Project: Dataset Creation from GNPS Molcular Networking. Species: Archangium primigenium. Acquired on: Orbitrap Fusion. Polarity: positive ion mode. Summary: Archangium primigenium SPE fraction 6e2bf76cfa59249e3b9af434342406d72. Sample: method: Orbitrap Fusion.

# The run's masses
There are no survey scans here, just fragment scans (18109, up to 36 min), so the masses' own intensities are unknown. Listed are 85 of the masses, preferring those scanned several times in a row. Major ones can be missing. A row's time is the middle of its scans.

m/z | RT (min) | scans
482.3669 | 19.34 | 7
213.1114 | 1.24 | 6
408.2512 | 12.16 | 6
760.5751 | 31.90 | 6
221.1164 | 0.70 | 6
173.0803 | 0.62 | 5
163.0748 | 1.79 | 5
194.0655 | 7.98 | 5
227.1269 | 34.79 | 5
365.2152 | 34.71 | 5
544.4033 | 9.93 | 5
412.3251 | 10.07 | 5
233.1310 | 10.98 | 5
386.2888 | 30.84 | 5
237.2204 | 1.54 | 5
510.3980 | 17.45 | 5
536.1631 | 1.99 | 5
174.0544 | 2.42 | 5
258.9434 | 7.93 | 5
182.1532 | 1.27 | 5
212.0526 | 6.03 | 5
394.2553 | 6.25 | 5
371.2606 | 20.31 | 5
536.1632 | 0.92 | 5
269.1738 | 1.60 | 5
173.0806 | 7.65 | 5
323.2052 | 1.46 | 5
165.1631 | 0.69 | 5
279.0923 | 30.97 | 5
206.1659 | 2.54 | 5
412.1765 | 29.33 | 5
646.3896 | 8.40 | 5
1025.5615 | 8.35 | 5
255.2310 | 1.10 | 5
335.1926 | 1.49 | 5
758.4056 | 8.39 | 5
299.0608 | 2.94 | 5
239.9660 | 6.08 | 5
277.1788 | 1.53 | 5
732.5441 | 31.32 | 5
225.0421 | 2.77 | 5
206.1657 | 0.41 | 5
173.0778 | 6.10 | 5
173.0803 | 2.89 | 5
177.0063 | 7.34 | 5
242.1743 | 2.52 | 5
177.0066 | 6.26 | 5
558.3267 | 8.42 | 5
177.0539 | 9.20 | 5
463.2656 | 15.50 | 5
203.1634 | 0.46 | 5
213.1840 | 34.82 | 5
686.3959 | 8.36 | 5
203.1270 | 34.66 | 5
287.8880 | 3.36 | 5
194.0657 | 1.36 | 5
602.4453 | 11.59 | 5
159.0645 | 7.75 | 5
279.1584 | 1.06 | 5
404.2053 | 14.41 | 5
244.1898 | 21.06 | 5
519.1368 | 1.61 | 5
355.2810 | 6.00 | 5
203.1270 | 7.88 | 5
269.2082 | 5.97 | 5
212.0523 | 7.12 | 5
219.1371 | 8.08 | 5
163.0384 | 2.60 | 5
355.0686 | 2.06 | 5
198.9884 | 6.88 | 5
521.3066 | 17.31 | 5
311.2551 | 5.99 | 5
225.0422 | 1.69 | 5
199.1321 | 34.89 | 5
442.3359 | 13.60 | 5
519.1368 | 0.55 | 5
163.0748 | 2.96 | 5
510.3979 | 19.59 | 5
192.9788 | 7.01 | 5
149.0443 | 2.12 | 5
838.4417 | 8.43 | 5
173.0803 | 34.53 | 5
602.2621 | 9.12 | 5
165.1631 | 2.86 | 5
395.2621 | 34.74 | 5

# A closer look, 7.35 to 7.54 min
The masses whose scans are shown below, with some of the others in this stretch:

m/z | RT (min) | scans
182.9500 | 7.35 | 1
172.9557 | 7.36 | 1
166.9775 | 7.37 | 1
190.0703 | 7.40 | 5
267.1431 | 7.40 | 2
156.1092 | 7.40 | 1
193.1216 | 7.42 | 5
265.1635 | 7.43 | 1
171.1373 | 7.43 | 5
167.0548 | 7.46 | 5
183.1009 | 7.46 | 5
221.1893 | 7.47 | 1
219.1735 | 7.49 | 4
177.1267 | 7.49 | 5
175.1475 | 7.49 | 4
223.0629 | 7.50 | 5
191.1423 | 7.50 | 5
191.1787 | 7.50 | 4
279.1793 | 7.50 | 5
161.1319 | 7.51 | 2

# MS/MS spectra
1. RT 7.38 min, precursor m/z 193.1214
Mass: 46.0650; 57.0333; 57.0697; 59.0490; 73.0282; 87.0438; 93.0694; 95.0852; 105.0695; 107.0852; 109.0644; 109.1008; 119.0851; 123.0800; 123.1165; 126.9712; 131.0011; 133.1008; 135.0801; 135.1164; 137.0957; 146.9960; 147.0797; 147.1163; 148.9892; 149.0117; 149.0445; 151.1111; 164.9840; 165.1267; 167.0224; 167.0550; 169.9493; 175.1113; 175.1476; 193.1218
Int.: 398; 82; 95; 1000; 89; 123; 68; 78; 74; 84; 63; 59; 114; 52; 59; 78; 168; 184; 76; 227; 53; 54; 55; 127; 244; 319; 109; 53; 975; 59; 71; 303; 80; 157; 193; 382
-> Ion C12H17O2+, likely [M+H]+ of C12H16O2; structure open.

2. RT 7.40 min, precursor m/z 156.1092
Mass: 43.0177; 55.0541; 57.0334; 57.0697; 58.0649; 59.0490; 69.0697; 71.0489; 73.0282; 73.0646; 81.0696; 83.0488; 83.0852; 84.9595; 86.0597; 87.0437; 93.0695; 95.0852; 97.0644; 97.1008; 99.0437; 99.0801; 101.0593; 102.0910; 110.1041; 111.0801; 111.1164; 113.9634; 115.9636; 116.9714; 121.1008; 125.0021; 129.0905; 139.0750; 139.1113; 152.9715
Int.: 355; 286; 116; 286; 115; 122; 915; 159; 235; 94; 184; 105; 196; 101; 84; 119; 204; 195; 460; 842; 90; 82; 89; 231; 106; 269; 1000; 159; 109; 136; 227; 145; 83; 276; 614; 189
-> Tentative composition C9H15O2+. What was isolated is the M+1 isotope of that ion. Confidence 0.69.

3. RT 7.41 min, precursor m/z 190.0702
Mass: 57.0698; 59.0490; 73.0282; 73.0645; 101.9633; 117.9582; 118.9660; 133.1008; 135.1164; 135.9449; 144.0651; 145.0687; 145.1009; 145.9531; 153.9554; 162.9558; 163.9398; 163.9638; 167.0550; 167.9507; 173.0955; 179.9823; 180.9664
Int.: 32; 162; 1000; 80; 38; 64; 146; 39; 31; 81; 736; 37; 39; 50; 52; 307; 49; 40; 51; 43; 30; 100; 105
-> Ion C7H12NO5+, likely [M+H]+ of C7H11NO5; structure open. Confidence 0.87.
Peaks:
- m/z 144.0651 C6H10NO3+
- m/z 73.0645 C4H9O+
- m/z 73.0282 C3H5O2+
- m/z 59.0490 C3H7O+

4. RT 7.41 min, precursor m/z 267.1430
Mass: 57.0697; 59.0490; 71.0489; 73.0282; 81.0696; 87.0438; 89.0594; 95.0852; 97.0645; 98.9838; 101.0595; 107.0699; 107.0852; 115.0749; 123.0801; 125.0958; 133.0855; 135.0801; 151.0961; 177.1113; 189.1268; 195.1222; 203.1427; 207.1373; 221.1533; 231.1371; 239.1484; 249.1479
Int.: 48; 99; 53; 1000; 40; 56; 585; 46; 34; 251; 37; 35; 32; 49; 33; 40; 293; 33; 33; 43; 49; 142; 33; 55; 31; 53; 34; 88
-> Ion C11H23O7+, likely [M+H]+ of C11H22O7; structure open. Confidence 0.80.
Peaks:
- m/z 195.1222 C8H19O5+
- m/z 177.1113 C8H17O4+
- m/z 125.0958 C8H13O+
- m/z 115.0749 C6H11O2+
- m/z 95.0852 C7H11+
- m/z 89.0594 C4H9O2+
- m/z 87.0438 C4H7O2+
- m/z 73.0282 C3H5O2+
- m/z 71.0489 C4H7O+
- m/z 59.0490 C3H7O+
- m/z 57.0697 C4H9+

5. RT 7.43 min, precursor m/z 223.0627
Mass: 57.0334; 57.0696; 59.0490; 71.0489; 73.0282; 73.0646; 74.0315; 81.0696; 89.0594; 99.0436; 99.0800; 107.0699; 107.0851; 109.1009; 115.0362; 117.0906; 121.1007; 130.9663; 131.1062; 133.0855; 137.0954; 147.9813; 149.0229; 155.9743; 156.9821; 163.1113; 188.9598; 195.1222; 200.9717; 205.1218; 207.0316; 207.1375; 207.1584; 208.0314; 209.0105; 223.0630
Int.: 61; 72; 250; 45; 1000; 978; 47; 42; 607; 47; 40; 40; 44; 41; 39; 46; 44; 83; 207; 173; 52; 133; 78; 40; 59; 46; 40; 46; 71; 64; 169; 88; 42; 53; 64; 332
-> Small ions: 131.1062 C7H15O2+, 89.0594 C4H9O2+, 73.0646 C4H9O+, 73.0282 C3H5O2+, 59.0490 C3H7O+, 57.0696 C4H9+, 57.0334 C3H5O+.

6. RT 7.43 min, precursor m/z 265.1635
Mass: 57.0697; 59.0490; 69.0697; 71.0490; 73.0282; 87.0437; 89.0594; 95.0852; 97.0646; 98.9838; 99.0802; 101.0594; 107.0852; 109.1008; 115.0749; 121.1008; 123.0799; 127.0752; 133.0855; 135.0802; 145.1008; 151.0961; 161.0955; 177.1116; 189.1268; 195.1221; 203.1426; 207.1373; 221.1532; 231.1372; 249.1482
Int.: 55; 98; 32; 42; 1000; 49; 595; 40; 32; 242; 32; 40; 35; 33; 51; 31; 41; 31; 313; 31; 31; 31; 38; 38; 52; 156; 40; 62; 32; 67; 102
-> Ion C12H25O6+, likely [M+H]+ of C12H24O6; structure open. Confidence 0.78.
Peaks:
- m/z 195.1221 C8H19O5+
- m/z 123.0799 C8H11O+
- m/z 115.0749 C6H11O2+
- m/z 95.0852 C7H11+
- m/z 89.0594 C4H9O2+
- m/z 87.0437 C4H7O2+
- m/z 73.0282 C3H5O2+
- m/z 71.0490 C4H7O+
- m/z 59.0490 C3H7O+
- m/z 57.0697 C4H9+

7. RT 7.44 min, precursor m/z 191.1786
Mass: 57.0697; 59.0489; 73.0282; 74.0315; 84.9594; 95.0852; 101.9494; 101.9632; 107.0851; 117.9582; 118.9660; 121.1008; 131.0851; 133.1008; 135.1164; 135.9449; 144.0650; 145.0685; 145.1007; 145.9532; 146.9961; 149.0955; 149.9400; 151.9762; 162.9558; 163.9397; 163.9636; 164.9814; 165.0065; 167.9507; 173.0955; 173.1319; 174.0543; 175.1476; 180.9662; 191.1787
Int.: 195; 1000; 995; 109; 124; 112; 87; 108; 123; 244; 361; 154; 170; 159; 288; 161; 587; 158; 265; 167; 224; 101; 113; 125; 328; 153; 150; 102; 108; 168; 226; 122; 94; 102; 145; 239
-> Ion formula C14H23+; adduct and structure open. This ion alone may not settle the call. Much of the strong signal is not assigned to this ion.

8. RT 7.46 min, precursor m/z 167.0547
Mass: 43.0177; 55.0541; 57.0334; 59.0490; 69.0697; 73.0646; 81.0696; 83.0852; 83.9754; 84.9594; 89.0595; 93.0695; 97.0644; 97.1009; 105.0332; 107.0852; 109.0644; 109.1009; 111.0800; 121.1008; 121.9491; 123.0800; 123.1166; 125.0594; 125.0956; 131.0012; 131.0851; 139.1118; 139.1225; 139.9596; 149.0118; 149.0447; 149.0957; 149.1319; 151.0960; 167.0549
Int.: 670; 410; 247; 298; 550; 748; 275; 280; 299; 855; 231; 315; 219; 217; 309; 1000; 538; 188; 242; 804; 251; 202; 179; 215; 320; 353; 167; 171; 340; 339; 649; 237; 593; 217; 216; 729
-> Precursor loses H2O to 149.0447. Small ions: 97.0644 C6H9O+, 89.0595 C4H9O2+, 59.0490 C3H7O+, 57.0334 C3H5O+, 43.0177 C2H3O+.

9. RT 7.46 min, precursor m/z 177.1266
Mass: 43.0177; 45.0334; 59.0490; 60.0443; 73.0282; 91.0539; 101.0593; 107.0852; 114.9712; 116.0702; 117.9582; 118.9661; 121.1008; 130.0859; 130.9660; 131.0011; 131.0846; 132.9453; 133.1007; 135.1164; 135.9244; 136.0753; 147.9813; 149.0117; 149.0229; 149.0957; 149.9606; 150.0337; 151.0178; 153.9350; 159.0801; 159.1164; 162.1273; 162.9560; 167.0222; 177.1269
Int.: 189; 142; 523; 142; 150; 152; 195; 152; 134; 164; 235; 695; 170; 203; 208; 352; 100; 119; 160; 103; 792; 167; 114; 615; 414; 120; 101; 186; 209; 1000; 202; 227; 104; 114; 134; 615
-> Ion C12H17O+, likely [M+H]+ of C12H16O; structure open. Much of the strong signal is not assigned to this ion.

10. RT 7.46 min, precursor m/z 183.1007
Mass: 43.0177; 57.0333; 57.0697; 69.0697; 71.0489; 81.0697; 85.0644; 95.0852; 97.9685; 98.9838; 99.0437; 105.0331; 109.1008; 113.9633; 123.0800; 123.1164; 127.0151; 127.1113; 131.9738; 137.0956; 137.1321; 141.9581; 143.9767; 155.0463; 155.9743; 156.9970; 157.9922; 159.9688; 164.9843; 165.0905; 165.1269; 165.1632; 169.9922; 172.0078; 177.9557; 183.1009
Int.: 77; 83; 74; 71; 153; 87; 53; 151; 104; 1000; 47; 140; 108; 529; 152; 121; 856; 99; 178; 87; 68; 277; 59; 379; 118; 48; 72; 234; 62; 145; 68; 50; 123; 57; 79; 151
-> Ion C10H15O3+, likely [M+H]+ of C10H14O3; structure open. Much of the strong signal is not assigned to this ion.

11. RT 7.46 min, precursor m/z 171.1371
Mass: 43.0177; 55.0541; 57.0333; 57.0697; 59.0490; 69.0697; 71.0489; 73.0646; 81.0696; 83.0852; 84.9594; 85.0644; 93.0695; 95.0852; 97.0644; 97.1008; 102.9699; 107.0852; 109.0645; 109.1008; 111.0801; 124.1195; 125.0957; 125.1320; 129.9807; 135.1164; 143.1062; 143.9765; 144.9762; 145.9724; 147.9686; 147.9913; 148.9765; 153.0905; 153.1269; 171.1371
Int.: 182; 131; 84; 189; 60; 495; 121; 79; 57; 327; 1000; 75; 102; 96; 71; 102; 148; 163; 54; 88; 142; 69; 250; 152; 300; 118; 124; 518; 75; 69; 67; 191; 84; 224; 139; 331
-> Ion C10H19O2+, likely [M+H]+ of C10H18O2; structure open. Confidence 0.84.
Peaks:
- m/z 171.1371 precursor
- m/z 153.1269 C10H17O+
- m/z 143.1062 C8H15O2+
- m/z 135.1164 C10H15+
- m/z 125.1320 C9H17+
- m/z 125.0957 C8H13O+
- m/z 111.0801 C7H11O+
- m/z 109.1008 C8H13+
- m/z 109.0645 C7H9O+
- m/z 107.0852 C8H11+
- m/z 97.1008 C7H13+
- m/z 97.0644 C6H9O+
- m/z 95.0852 C7H11+
- m/z 93.0695 C7H9+
- m/z 85.0644 C5H9O+
- m/z 83.0852 C6H11+
- m/z 81.0696 C6H9+
- m/z 73.0646 C4H9O+
- m/z 71.0489 C4H7O+
- m/z 69.0697 C5H9+
- m/z 59.0490 C3H7O+
- m/z 57.0697 C4H9+
- m/z 57.0333 C3H5O+
- m/z 55.0541 C4H7+
- m/z 43.0177 C2H3O+

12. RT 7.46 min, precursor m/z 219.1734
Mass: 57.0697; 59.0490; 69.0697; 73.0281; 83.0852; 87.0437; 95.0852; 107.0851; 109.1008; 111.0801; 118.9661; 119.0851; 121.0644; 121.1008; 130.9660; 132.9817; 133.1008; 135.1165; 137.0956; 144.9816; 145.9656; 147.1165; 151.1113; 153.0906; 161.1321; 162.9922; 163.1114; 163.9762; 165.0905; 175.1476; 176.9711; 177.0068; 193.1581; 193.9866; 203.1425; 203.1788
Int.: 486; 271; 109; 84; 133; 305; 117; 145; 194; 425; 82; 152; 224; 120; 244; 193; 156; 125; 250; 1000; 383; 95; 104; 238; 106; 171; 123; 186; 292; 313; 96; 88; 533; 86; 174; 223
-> Ion formula C15H23O+; adduct and structure open. Confidence 1.00.
Peaks:
- m/z 203.1425 C14H19O+
- m/z 193.1581 C13H21O+
- m/z 175.1476 C13H19+
- m/z 163.1114 C11H15O+
- m/z 161.1321 C12H17+
- m/z 151.1113 C10H15O+
- m/z 147.1165 C11H15+
- m/z 137.0956 C9H13O+
- m/z 135.1165 C10H15+
- m/z 121.1008 C9H13+
- m/z 121.0644 C8H9O+
- m/z 119.0851 C9H11+
- m/z 111.0801 C7H11O+
- m/z 109.1008 C8H13+
- m/z 107.0851 C8H11+
- m/z 95.0852 C7H11+
- m/z 83.0852 C6H11+
- m/z 69.0697 C5H9+
- m/z 59.0490 C3H7O+
- m/z 57.0697 C4H9+

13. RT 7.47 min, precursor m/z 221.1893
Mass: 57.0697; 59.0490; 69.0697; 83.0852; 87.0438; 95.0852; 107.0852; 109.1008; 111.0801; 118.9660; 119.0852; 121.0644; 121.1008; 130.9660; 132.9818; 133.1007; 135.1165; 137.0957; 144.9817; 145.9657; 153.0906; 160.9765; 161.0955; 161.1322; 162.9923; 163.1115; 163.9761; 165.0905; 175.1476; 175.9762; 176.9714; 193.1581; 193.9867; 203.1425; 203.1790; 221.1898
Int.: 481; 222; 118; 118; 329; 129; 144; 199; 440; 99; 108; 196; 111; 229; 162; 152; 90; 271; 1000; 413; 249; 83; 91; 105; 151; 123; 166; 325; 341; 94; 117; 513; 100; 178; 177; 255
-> Ion C15H25O+, likely [M+H]+ of C15H24O; structure open. Confidence 0.99.
Peaks:
- m/z 221.1898 precursor
- m/z 203.1790 C15H23+
- m/z 193.1581 C13H21O+
- m/z 175.1476 C13H19+
- m/z 163.1115 C11H15O+
- m/z 161.1322 C12H17+
- m/z 137.0957 C9H13O+
- m/z 135.1165 C10H15+
- m/z 121.1008 C9H13+
- m/z 121.0644 C8H9O+
- m/z 119.0852 C9H11+
- m/z 111.0801 C7H11O+
- m/z 109.1008 C8H13+
- m/z 107.0852 C8H11+
- m/z 95.0852 C7H11+
- m/z 83.0852 C6H11+
- m/z 69.0697 C5H9+
- m/z 59.0490 C3H7O+
- m/z 57.0697 C4H9+

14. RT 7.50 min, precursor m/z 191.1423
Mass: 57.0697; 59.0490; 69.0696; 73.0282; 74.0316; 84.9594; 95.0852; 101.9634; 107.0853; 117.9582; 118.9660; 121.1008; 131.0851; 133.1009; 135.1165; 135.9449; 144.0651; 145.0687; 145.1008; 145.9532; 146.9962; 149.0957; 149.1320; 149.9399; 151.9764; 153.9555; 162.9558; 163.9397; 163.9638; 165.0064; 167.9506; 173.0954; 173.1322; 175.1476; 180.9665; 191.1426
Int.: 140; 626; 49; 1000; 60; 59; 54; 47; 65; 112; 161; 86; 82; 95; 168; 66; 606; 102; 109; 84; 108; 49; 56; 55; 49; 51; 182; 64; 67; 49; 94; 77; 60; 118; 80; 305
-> Tentative composition C13H19O+. Much of the strong signal is not assigned to this ion.

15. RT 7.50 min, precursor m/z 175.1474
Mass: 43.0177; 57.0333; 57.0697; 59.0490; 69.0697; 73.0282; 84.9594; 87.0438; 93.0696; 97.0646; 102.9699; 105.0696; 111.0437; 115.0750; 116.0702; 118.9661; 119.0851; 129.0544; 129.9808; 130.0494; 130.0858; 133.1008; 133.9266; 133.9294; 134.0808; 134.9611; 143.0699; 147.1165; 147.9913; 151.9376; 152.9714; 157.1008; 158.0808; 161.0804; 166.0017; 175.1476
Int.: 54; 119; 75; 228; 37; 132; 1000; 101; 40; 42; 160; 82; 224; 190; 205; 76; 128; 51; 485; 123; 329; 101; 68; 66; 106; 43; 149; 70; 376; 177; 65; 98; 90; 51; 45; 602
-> Ion formula C13H19+; adduct and structure open. This ion alone may not settle the call. Much of the strong signal is not assigned to this ion.

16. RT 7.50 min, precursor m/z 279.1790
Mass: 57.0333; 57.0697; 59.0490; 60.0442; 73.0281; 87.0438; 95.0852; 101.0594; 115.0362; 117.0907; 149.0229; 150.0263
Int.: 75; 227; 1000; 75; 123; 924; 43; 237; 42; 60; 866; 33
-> Ion formula C13H27O6+; adduct and structure open. Confidence 0.91.
Peaks:
- m/z 117.0907 C6H13O2+
- m/z 101.0594 C5H9O2+
- m/z 95.0852 C7H11+
- m/z 87.0438 C4H7O2+
- m/z 73.0281 C3H5O2+
- m/z 59.0490 C3H7O+
- m/z 57.0697 C4H9+
- m/z 57.0333 C3H5O+

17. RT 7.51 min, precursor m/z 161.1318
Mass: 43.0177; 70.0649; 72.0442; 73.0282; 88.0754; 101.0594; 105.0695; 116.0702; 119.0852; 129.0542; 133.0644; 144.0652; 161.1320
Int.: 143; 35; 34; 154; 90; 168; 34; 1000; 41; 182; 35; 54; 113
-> Ion formula C12H17+; adduct and structure open. This ion alone may not settle the call. Much of the strong signal is not assigned to this ion.

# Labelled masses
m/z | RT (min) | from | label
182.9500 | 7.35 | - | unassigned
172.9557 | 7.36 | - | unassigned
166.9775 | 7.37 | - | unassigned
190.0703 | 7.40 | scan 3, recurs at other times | probably C7H11NO5 [M+H]+ (perhaps background, or a peak's tail)
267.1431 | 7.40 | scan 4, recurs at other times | probably C11H22O7 [M+H]+ (perhaps background, or a peak's tail)
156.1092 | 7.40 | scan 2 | perhaps an isotope peak of C9H15O2+
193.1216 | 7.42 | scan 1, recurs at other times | probably C12H16O2 [M+H]+ (perhaps background, or a peak's tail)
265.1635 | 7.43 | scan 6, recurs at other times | probably C12H24O6 [M+H]+ (perhaps background, or a peak's tail)
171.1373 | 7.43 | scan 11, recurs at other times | probably C10H18O2 [M+H]+ (perhaps background, or a peak's tail)
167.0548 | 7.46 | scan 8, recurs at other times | unassigned (perhaps background, or a peak's tail)
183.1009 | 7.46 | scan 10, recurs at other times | probably C10H14O3 [M+H]+ (the spectrum may be mixed) (perhaps background, or a peak's tail)
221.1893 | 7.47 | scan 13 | probably C15H24O [M+H]+
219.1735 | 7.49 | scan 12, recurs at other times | C15H23O+ (perhaps background, or a peak's tail)
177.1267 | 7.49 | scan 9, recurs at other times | probably C12H16O [M+H]+ (the spectrum may be mixed) (perhaps background, or a peak's tail)
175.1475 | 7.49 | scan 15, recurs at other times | probably C13H19+ (the spectrum may be mixed) (perhaps background, or a peak's tail)
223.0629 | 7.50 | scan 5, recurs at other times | unassigned (perhaps background, or a peak's tail)
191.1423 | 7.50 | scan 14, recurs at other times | tentatively C13H19O+ (the spectrum may be mixed) (perhaps background, or a peak's tail)
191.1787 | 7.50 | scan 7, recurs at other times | probably C14H23+ (the spectrum may be mixed) (perhaps background, or a peak's tail)
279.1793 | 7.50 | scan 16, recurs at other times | C13H27O6+ (perhaps background, or a peak's tail)
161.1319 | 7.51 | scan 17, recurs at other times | probably C12H17+ (the spectrum may be mixed) (perhaps background, or a peak's tail)